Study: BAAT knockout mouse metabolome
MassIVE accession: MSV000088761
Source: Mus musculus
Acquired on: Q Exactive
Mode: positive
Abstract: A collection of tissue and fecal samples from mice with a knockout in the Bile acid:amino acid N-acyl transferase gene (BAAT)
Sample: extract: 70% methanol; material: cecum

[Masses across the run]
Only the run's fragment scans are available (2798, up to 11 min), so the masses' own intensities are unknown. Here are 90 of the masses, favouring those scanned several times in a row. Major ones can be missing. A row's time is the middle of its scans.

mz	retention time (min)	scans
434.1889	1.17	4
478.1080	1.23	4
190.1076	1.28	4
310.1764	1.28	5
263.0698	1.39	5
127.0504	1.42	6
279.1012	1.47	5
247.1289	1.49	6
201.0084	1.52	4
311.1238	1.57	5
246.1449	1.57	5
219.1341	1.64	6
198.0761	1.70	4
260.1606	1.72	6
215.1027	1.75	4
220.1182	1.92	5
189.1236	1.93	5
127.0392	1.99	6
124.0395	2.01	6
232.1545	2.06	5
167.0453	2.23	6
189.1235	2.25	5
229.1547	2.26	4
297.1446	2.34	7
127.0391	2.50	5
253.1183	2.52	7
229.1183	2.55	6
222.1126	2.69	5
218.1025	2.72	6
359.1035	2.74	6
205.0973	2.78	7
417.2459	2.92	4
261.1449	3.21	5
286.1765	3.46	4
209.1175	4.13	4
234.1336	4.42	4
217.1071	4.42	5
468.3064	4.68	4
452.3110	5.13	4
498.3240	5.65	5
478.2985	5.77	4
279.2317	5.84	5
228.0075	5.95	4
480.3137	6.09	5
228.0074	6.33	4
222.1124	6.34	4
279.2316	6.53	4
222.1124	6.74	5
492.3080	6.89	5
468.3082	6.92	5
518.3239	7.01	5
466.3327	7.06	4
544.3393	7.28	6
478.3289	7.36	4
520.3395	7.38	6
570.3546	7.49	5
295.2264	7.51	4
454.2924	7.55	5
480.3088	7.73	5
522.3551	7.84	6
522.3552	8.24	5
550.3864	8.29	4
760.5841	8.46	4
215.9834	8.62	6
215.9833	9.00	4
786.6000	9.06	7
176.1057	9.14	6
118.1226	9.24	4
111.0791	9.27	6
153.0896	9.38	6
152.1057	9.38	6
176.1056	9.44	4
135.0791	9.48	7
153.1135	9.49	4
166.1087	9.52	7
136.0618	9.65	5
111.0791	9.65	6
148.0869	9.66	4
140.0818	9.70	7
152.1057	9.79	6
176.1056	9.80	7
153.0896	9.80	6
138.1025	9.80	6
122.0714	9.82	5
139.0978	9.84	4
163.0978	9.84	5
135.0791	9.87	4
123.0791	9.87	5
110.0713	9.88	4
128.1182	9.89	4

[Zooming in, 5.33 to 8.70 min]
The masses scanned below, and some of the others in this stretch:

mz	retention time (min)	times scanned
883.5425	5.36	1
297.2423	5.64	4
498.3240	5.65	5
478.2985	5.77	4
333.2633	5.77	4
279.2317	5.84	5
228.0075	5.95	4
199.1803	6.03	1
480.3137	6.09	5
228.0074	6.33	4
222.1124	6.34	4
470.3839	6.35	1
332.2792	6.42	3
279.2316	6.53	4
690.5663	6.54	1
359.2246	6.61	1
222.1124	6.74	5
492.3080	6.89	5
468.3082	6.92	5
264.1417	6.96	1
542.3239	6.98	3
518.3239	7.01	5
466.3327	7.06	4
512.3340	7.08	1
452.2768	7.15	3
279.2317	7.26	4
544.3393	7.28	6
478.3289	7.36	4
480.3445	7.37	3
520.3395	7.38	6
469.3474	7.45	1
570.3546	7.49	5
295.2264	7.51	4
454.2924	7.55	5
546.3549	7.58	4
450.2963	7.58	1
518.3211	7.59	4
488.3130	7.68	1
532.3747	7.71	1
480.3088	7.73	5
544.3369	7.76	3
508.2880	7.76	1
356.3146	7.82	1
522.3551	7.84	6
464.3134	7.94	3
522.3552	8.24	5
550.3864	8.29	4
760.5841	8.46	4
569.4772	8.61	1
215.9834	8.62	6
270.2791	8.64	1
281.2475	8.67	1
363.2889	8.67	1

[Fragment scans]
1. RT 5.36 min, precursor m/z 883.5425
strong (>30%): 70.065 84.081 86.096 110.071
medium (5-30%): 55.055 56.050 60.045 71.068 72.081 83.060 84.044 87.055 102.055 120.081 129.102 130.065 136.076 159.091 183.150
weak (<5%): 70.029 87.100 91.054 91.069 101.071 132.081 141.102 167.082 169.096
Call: By mass alone: 159.091 C10H11N2+, 136.076 C8H10NO+, 130.065 C9H8N+, 129.102 C6H13N2O+, 120.081 C8H10N+, 110.071 C5H8N3+, 102.055 C4H8NO2+, 87.055 C3H7N2O+, 86.096 C5H12N+, 84.081 C5H10N+, 84.044 C4H6NO+, 83.060 C4H7N2+, 72.081 C4H10N+, 70.065 C4H8N+, 60.045 C2H6NO+, 56.050 C3H6N+, 55.055 C4H7+.

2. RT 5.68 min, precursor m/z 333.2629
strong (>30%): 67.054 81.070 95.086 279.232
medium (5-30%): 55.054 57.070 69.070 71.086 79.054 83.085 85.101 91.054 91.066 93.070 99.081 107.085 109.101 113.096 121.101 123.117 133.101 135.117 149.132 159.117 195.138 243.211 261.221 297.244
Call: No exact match. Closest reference: FA 18:1;O2 ([M+H]+ 315.2530), shifted by +18.0106 (+H2O). That gives C18H37O5+. Likely change: water added: a hydrated form, or a less dehydrated ion of the same compound. The link is tentative.
Peaks:
55.054 = C4H7+
57.070 = C4H9+
67.054 = C5H7+
69.070 = C5H9+
71.086 = C5H11+
79.054 = C6H7+
81.070 = C6H9+
83.085 = C6H11+
85.101 = C6H13+
91.054 = C7H7+
93.070 = C7H9+
95.086 = C7H11+
99.081 = C6H11O+
107.085 = C8H11+
109.101 = C8H13+
113.096 = C7H13O+
121.101 = C9H13+
123.117 = C9H15+
133.101 = C10H13+
135.117 = C10H15+
149.132 = C11H17+
243.211 = C18H27+
261.221 = C18H29O+
279.232 = C18H31O2+ (3 H2O lost)

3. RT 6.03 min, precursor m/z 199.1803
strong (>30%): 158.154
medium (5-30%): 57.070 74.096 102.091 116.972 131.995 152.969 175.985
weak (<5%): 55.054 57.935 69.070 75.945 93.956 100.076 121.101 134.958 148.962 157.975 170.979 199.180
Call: The ion is C11H23N2O+. A better scan would help confirm this.
Peaks:
57.070 = C4H9+ (C7H14N2O lost)
74.096 = C4H12N+ (C7H11NO lost)
102.091 = C5H12NO+ (C6H11N lost)
158.154 = C9H20NO+ (C2H3N lost)
199.180 = C11H23N2O+ precursor

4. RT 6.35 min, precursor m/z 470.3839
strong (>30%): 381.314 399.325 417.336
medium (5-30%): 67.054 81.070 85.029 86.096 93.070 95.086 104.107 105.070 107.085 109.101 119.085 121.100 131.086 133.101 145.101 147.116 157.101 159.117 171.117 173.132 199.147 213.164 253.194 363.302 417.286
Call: The ion is C27H52NO5+. Likely class: Steroids and steroid derivatives.
Peaks:
67.054 = C5H7+
81.070 = C6H9+
85.029 = C4H5O2+
93.070 = C7H9+
95.086 = C7H11+
105.070 = C8H9+
107.085 = C8H11+
109.101 = C8H13+
119.085 = C9H11+
121.100 = C9H13+
131.086 = C10H11+
133.101 = C10H13+
145.101 = C11H13+
147.116 = C11H15+
157.101 = C12H13+
159.117 = C12H15+
171.117 = C13H15+
173.132 = C13H17+
213.164 = C16H21+
253.194 = C19H25+
381.314 = C27H41O+
399.325 = C27H43O2+
417.336 = C27H45O3+ (2 H2O + NH3 lost)

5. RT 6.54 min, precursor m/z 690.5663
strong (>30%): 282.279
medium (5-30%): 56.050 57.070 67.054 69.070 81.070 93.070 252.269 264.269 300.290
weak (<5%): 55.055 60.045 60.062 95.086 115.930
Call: Level 4: C42H76NO6+.
Peaks:
55.055 = C4H7+
57.070 = C4H9+
67.054 = C5H7+
69.070 = C5H9+
81.070 = C6H9+
93.070 = C7H9+
95.086 = C7H11+
252.269 = C17H34N+
264.269 = C18H34N+
282.279 = C18H36NO+
300.290 = C18H38NO2+

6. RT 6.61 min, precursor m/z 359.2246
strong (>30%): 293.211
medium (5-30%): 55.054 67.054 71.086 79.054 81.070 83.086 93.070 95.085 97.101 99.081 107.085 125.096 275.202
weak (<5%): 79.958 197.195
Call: Ranked ion formulas (unconfirmed): C19H35O4S+ 0.57. The first would be C19H34O4S as [M+H]+. If C19H35O4S+: assigned ions: 293.211 C18H29O3+, 125.096 C8H13O+, 107.085 C8H11+, 99.081 C6H11O+, 97.101 C7H13+, 95.085 C7H11+, 93.070 C7H9+, 83.086 C6H11+, 81.070 C6H9+, 79.054 C6H7+, 71.086 C5H11+, 67.054 C5H7+, 55.054 C4H7+.

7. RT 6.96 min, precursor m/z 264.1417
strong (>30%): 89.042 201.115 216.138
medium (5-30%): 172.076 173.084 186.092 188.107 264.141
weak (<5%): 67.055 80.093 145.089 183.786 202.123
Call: Ion formula probably C15H22NOS+.
Peaks:
89.042 = C4H9S+ (C11H13NO lost)
172.076 = C11H10NO+
173.084 = C11H11NO+•
186.092 = C12H12NO+
188.107 = C12H14NO+ (C3H8S lost)
201.115 = C13H15NO+•
216.138 = C14H18NO+ (CH4S lost)
264.141 = C15H22NOS+ precursor

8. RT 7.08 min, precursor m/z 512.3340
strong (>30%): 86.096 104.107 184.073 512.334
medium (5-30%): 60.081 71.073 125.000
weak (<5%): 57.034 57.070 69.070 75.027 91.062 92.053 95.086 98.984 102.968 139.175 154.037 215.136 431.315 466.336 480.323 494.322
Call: C24H51NO8P+; most likely C24H50NO8P as [M+H]+. No structure assigned. Likely class: Glycerophospholipids.
Peaks:
60.081 = C3H10N+
86.096 = C5H12N+
104.107 = C5H14NO+
125.000 = C2H6O4P+
184.073 = C5H15NO4P+
512.334 = C24H51NO8P+ precursor

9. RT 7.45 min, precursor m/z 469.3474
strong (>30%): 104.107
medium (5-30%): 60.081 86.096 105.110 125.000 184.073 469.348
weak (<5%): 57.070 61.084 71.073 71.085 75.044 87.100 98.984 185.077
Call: A weak lead: LPC O-15:0, C23H50NO6P, [M+H]+. The selected precursor is its M+1 isotope peak.

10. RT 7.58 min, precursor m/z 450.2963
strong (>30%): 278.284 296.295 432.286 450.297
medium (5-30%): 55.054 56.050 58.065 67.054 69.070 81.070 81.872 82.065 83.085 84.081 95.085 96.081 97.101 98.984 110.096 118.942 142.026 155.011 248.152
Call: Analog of LPE O-18:2; mass difference -14.0157, -CH2. Ion C22H45NO6P+, neutral C22H44NO6P. Suggests one CH2 fewer (demethylated form or lower homolog). The formula is firmer than the structure.
Peaks:
56.050 = C3H6N+
67.054 = C5H7+
69.070 = C5H9+
81.070 = C6H9+
82.065 = C5H8N+
83.085 = C6H11+
84.081 = C5H10N+
95.085 = C7H11+
96.081 = C6H10N+
97.101 = C7H13+
98.984 = H4O4P+
110.096 = C7H12N+
142.026 = C2H9NO4P+
155.011 = C3H8O5P+
278.284 = C19H36N+ (C3H9O6P lost)
296.295 = C19H38NO+ (C3H7O5P lost)
432.286 = C22H43NO5P+ (H2O lost)
450.297 = C22H45NO6P+ precursor

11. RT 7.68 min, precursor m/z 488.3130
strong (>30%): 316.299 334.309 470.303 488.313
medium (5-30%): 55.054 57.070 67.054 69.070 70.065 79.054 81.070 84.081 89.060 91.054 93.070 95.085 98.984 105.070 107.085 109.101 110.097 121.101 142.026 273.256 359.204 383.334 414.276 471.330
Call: C25H47NO6P+; most likely C25H46NO6P as [M+H]+. No structure assigned.
Possible structures for C25H46NO6P [M+H]+ (probability):
CCCCCC=CCC=CCC=CCC=CCCCCNCCOP(=O)(O)OCC(O)CO (in silico), p=0.14
CCCCCC=CCC=CCCCCCCCCC#COCC(O)COP(=O)(O)OCCN, p=0.06
not listed, p=0.80
Peaks:
55.054 = C4H7+
57.070 = C4H9+
67.054 = C5H7+
69.070 = C5H9+
70.065 = C4H8N+
79.054 = C6H7+
81.070 = C6H9+
84.081 = C5H10N+
91.054 = C7H7+
93.070 = C7H9+
95.085 = C7H11+
98.984 = H4O4P+
105.070 = C8H9+
107.085 = C8H11+
109.101 = C8H13+
110.097 = C7H12N+
121.101 = C9H13+
142.026 = C2H9NO4P+
316.299 = C22H38N+ (C3H9O6P lost)
334.309 = C22H40NO+ (C3H7O5P lost)
414.276 = C22H41NO4P+ (C3H6O2 lost)
470.303 = C25H45NO5P+ (H2O lost)
488.313 = C25H47NO6P+ precursor

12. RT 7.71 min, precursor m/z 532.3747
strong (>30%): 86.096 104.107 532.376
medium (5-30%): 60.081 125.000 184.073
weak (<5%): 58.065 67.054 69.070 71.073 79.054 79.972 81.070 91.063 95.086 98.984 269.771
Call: A weak lead: LPC O-20:3, C28H54NO6P, [M+H]+.
Peaks:
60.081 = C3H10N+
86.096 = C5H12N+
104.107 = C5H14NO+
125.000 = C2H6O4P+
184.073 = C5H15NO4P+
532.376 = C28H55NO6P+ precursor

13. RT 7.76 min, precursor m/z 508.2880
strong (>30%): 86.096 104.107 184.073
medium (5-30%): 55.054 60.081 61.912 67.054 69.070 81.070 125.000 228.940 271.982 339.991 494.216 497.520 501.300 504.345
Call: By mass alone: 104.107 C5H14NO+, 86.096 C5H12N+, 81.070 C6H9+, 69.070 C5H9+, 67.054 C5H7+, 60.081 C3H10N+, 55.054 C4H7+. Ranked ion formulas (unconfirmed): C25H43NNaO8+ 0.39.

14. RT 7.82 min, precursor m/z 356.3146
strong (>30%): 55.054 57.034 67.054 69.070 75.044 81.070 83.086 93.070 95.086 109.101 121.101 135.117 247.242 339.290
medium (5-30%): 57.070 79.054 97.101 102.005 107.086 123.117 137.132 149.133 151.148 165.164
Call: C21H42NO3+; most likely C21H38O3 as [M+NH4]+. No structure assigned.
Peaks:
55.054 = C4H7+
57.034 = C3H5O+
57.070 = C4H9+
67.054 = C5H7+
69.070 = C5H9+
75.044 = C3H7O2+
79.054 = C6H7+
81.070 = C6H9+
83.086 = C6H11+
93.070 = C7H9+
95.086 = C7H11+
97.101 = C7H13+
107.086 = C8H11+
109.101 = C8H13+
121.101 = C9H13+
123.117 = C9H15+
135.117 = C10H15+
137.132 = C10H17+
149.133 = C11H17+
151.148 = C11H19+
165.164 = C12H21+ (C9H21NO3 lost)
247.242 = C18H31+
339.290 = C21H39O3+ (NH3 lost)

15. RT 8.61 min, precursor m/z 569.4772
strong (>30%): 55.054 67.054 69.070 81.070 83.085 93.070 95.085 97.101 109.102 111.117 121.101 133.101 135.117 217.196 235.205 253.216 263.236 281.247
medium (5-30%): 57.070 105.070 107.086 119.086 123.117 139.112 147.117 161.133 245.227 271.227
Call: Ion formula probably C34H65O6+.
Peaks:
55.054 = C4H7+
57.070 = C4H9+
67.054 = C5H7+
69.070 = C5H9+
81.070 = C6H9+
83.085 = C6H11+
93.070 = C7H9+
95.085 = C7H11+
97.101 = C7H13+
105.070 = C8H9+
107.086 = C8H11+
109.102 = C8H13+
111.117 = C8H15+
119.086 = C9H11+
121.101 = C9H13+
123.117 = C9H15+
133.101 = C10H13+
135.117 = C10H15+
139.112 = C9H15O+
147.117 = C11H15+
161.133 = C12H17+
217.196 = C16H25+
235.205 = C16H27O+
245.227 = C18H29+
253.216 = C16H29O2+
263.236 = C18H31O+
271.227 = C16H31O3+
281.247 = C18H33O2+

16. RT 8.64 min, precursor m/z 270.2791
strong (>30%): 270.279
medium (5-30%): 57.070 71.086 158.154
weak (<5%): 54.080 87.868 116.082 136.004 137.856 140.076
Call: C17H36NO+; most likely C17H35NO as [M+H]+. No structure assigned.
Possible structures for C17H35NO [M+H]+ (probability):
N,N-bis(2-ethylhexyl)formamide, CCCCC(CC)CN(C=O)CC(CC)CCCC, p=0.28
N,N-dioctylformamide, CCCCCCCCN(C=O)CCCCCCCC, p=0.06
N-octylnonanamide, CCCCCCCCNC(=O)CCCCCCCC, p=0.04
not listed, p=0.62
Peaks:
57.070 = C4H9+
71.086 = C5H11+ (C12H25NO lost)
158.154 = C9H20NO+ (C8H16 lost)
270.279 = C17H36NO+ precursor

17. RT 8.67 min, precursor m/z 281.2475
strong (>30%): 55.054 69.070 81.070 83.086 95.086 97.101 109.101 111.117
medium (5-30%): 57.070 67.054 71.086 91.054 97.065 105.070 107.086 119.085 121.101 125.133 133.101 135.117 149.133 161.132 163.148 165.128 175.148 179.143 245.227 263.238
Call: The ion is C18H33O2+. Likely class: Fatty Acyls.
Peaks:
55.054 = C4H7+
57.070 = C4H9+
67.054 = C5H7+
69.070 = C5H9+
71.086 = C5H11+
81.070 = C6H9+
83.086 = C6H11+ (C12H22O2 lost)
91.054 = C7H7+
95.086 = C7H11+ (C11H22O2 lost)
97.065 = C6H9O+ (C12H24O lost)
97.101 = C7H13+ (C11H20O2 lost)
105.070 = C8H9+
107.086 = C8H11+ (C10H22O2 lost)
109.101 = C8H13+ (C10H20O2 lost)
111.117 = C8H15+ (C10H18O2 lost)
119.085 = C9H11+
121.101 = C9H13+ (C9H20O2 lost)
125.133 = C9H17+ (C9H16O2 lost)
133.101 = C10H13+
135.117 = C10H15+ (C8H18O2 lost)
149.133 = C11H17+ (C7H16O2 lost)
163.148 = C12H19+ (C6H14O2 lost)
165.128 = C11H17O+ (C7H16O lost)
179.143 = C12H19O+ (C6H14O lost)
245.227 = C18H29+ (2 H2O lost)
263.238 = C18H31O+ (H2O lost)

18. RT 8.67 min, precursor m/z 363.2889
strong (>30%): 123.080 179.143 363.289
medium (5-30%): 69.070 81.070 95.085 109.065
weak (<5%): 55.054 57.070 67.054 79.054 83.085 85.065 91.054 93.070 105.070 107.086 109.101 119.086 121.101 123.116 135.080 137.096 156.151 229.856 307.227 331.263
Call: C23H39O3+; most likely C23H38O3 as [M+H]+. No structure assigned.
Possible structures for C23H38O3 [M+H]+ (probability):
methyl 11-(3,4-dimethyl-5-pentylfuran-2-yl)undec-10-enoate, CCCCCc1oc(C=CCCCCCCCCC(=O)OC)c(C)c1C, p=0.29
not listed, p=0.71
Peaks:
55.054 = C4H7+
57.070 = C4H9+
67.054 = C5H7+
69.070 = C5H9+
79.054 = C6H7+
81.070 = C6H9+
83.085 = C6H11+
85.065 = C5H9O+
91.054 = C7H7+
93.070 = C7H9+
95.085 = C7H11+
105.070 = C8H9+
107.086 = C8H11+
109.065 = C7H9O+
109.101 = C8H13+
119.086 = C9H11+
121.101 = C9H13+
123.080 = C8H11O+
135.080 = C9H11O+
137.096 = C9H13O+
179.143 = C12H19O+ (C11H20O2 lost)
307.227 = C19H31O3+ (C4H8 lost)
331.263 = C22H35O2+ (CH4O lost)
363.289 = C23H39O3+ precursor

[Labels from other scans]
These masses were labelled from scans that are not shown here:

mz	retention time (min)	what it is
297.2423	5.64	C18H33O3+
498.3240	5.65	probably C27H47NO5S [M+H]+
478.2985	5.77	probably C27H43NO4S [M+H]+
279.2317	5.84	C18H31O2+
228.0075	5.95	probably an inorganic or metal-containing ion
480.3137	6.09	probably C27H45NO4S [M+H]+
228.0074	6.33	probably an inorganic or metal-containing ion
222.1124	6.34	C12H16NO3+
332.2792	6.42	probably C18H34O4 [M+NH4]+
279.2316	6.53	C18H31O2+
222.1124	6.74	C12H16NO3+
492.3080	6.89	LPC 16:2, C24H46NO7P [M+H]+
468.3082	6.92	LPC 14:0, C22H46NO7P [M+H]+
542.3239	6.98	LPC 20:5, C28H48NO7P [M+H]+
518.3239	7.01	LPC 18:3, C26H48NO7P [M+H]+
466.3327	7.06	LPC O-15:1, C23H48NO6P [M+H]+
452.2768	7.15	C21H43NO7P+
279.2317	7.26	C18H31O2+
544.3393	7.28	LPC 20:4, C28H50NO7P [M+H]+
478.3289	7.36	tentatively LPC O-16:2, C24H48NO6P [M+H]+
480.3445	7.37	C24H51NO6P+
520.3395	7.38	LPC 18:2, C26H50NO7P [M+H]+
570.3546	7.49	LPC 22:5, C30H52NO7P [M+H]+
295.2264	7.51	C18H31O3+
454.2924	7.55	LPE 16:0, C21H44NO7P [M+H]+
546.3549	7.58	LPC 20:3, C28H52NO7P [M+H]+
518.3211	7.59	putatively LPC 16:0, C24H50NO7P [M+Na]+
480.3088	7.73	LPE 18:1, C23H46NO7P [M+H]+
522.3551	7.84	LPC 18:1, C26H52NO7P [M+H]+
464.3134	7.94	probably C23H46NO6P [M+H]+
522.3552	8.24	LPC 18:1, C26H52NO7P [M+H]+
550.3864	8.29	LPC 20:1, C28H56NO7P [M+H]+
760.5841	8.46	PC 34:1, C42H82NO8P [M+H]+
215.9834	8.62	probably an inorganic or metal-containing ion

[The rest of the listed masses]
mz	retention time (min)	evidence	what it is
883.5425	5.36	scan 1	unknown
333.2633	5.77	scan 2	C18H37O5+
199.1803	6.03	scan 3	probably C11H23N2O+
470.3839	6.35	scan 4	C27H52NO5+
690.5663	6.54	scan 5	C42H76NO6+
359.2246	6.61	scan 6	unknown
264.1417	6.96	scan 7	tentatively C15H22NOS+
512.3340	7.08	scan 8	probably C24H50NO8P [M+H]+
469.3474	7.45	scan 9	perhaps an isotope peak of C23H51NO6P+
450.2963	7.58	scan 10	C22H45NO6P+
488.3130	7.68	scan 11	probably C25H46NO6P [M+H]+
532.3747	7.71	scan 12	tentatively LPC O-20:3, C28H54NO6P [M+H]+
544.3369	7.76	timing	probably [M+Na]+ of the molecule that gives 522.3551 (LPC 18:1)
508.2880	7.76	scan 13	unknown
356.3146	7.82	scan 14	probably C21H38O3 [M+NH4]+
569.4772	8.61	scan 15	tentatively C34H65O6+
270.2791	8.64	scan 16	probably C17H35NO [M+H]+
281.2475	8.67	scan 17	C18H33O2+
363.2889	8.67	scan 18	probably C23H38O3 [M+H]+

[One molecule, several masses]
- At 7.84 min, 2 masses probably come from one molecule, LPC 18:1 (C26H52NO7P): 522.3551 [M+H]+ and 544.3369 [M+Na]+.